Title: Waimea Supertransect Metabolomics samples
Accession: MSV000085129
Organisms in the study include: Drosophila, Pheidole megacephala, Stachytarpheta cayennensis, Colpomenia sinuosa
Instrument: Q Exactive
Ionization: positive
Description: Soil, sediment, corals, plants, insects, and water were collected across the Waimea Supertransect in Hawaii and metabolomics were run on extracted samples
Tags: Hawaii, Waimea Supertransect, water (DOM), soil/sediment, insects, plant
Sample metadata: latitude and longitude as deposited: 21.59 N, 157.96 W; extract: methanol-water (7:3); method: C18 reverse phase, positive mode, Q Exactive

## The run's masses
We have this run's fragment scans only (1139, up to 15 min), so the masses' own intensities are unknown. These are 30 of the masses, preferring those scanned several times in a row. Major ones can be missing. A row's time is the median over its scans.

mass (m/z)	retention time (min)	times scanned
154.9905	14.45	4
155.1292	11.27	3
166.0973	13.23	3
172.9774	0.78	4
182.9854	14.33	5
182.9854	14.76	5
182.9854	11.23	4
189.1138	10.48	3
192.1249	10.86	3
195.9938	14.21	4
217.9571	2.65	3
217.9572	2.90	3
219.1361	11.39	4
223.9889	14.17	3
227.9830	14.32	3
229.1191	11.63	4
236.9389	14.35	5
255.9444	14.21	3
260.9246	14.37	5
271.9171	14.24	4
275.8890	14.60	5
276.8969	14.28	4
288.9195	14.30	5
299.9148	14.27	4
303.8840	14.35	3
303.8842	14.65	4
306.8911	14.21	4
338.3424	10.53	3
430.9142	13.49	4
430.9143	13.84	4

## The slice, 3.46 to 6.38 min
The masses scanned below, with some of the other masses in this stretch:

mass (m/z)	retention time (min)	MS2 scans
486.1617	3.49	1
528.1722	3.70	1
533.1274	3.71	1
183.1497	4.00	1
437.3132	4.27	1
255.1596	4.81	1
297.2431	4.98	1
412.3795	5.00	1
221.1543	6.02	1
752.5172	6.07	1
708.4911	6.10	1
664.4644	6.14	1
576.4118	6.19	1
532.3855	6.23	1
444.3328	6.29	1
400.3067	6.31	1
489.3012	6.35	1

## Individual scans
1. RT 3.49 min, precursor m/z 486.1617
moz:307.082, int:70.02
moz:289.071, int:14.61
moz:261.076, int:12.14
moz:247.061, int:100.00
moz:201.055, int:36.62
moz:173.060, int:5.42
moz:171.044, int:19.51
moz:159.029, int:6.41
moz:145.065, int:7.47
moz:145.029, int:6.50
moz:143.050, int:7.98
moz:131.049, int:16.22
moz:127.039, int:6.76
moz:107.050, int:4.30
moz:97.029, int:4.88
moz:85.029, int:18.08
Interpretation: Likely formula C21H24O12 ([M+NH4]+, ion C21H28NO12+). Confidence 0.92.
Candidates for C21H24O12 [M+NH4]+, with the chance of each:
O=C(O)CCc1cc(O)c(O)cc1-c1c(O)cc(O)cc1OC1OC(CO)C(O)C(O)C1O (0.30)
O=C1CC(c2ccccc2)C2(O1)C(=O)OC1C(O)COC12OC1OC(CO)C(O)C(O)C1O (in silico) (0.04)
none of these (0.66)
Peak formulas, by exact mass:
85.029 C4H5O2+
97.029 C5H5O2+
107.050 C7H7O+
127.039 C6H7O3+
131.049 C9H7O+
143.050 C10H7O+
145.029 C9H5O2+
145.065 C10H9O+
159.029 C6H7O5+
171.044 C11H7O2+
173.060 C11H9O2+
201.055 C12H9O3+
247.061 C13H11O5+
261.076 C14H13O5+
289.071 C15H13O6+ (C6H15NO6 lost)
307.082 C15H15O7+ (C6H13NO5 lost)

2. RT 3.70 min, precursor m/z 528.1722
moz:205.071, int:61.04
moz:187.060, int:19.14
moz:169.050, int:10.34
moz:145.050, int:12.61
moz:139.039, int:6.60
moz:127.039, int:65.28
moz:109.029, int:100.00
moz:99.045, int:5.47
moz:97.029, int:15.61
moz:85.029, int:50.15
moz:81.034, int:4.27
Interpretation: Level 4: C23H26O13 | [M+NH4]+.
Peak formulas, by exact mass:
81.034 C5H5O+
85.029 C4H5O2+
97.029 C5H5O2+
99.045 C5H7O2+
109.029 C6H5O2+
127.039 C6H7O3+
139.039 C7H7O3+
145.050 C6H9O4+
169.050 C8H9O4+
187.060 C8H11O5+
205.071 C8H13O6+

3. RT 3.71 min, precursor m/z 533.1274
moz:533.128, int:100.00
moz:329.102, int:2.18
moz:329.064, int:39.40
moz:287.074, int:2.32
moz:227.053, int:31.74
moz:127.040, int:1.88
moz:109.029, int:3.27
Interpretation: Comes out with scan 2, and the two masses fit one molecule, C23H26O13, as [M+NH4]+ there and [M+Na]+ here. That would make the ion C23H26NaO13+.
Peak formulas, by exact mass:
109.029 C6H5O2+
127.040 C6H7O3+
227.053 C8H12NaO6+
287.074 C10H16NaO8+
329.064 C15H14NaO7+
533.128 C23H26NaO13+ (precursor)

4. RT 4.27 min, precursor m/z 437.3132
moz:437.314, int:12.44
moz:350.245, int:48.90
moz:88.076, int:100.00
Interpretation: Likely formula C23H40N4O4 ([M+H]+, ion C23H41N4O4+). Confidence 0.98.
Candidates for C23H40N4O4 [M+H]+, with the chance of each:
O=C(NC1CCC(CC2CCC(NC(=O)N3CCOCC3)CC2)CC1)N1CCOCC1 (in silico) (0.22)
none of these (0.78)
Peak formulas, by exact mass:
88.076 C4H10NO+
350.245 C19H32N3O3+ (C4H9NO lost)
437.314 C23H41N4O4+ (precursor)

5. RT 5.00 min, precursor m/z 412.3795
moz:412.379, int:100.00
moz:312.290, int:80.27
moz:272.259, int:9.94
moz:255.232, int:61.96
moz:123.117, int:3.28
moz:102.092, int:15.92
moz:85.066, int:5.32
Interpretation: Likely formula C25H49NO3 ([M+H]+, ion C25H50NO3+). Confidence 0.90. Class: Fatty Acyls.
Candidates for C25H49NO3 [M+H]+, with the chance of each:
CCCCCCCCCCCCCC(=O)OCCN1C(C)(C)CC(O)CC1(C)C (in silico) (0.18)
none of these (0.82)
Peak formulas, by exact mass:
85.066 C5H9O+
102.092 C5H12NO+
123.117 C9H15+
255.232 C16H31O2+ (C9H19NO lost)
272.259 C16H34NO2+ (C9H16O lost)
312.290 C19H38NO2+ (C6H12O lost)
412.379 C25H50NO3+ (precursor)

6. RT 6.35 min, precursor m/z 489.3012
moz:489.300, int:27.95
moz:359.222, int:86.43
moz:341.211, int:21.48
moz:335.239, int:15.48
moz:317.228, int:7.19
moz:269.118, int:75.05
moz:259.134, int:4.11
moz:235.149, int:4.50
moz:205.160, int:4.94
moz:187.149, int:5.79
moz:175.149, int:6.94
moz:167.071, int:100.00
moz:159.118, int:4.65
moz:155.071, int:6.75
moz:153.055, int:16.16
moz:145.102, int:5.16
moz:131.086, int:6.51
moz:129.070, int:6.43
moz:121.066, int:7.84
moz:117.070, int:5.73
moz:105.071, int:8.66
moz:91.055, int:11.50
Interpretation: The ion is best explained as C32H41O4+.
Peak formulas, by exact mass:
91.055 C7H7+
105.071 C8H9+
117.070 C9H9+
121.066 C8H9O+
129.070 C10H9+
131.086 C10H11+
145.102 C11H13+
153.055 C8H9O3+
155.071 C8H11O3+
159.118 C12H15+
167.071 C9H11O3+
175.149 C13H19+
187.149 C14H19+
205.160 C14H21O+
235.149 C18H19+
259.134 C16H19O3+
269.118 C17H17O3+
317.228 C24H29+ (C8H12O4 lost)
335.239 C24H31O+ (C8H10O3 lost)
341.211 C22H29O3+ (C10H12O lost)
359.222 C22H31O4+ (C10H10 lost)
489.300 C32H41O4+ (precursor)

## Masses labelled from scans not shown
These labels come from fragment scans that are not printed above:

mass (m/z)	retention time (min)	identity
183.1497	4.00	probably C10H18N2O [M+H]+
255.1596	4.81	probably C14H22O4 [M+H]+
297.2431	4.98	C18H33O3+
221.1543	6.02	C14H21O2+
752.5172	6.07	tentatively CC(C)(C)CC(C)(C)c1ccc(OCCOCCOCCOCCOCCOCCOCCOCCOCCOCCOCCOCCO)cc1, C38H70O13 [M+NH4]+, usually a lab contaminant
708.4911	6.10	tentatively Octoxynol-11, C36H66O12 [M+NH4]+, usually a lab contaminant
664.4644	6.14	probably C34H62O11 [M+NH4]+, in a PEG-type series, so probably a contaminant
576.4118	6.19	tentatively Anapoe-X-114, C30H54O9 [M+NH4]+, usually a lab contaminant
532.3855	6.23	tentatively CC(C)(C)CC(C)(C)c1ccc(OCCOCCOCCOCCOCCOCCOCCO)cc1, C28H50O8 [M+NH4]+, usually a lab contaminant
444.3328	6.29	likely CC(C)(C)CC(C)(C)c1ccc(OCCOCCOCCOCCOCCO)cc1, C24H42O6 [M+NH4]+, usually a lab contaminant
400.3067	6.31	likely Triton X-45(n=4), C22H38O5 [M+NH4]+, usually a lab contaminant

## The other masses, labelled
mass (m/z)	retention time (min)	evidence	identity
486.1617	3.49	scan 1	probably C21H24O12 [M+NH4]+
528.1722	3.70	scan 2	probably C23H26O13 [M+NH4]+
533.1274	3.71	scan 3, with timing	probably [M+Na]+ of the molecule that gives 528.1722 (C23H26O13)
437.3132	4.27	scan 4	probably C23H40N4O4 [M+H]+
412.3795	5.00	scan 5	probably C25H49NO3 [M+H]+
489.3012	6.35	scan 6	C32H41O4+

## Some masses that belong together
- At 3.70 min, 2 masses probably come from one molecule, C23H26O13: 528.1722 [M+NH4]+ and 533.1274 [M+Na]+.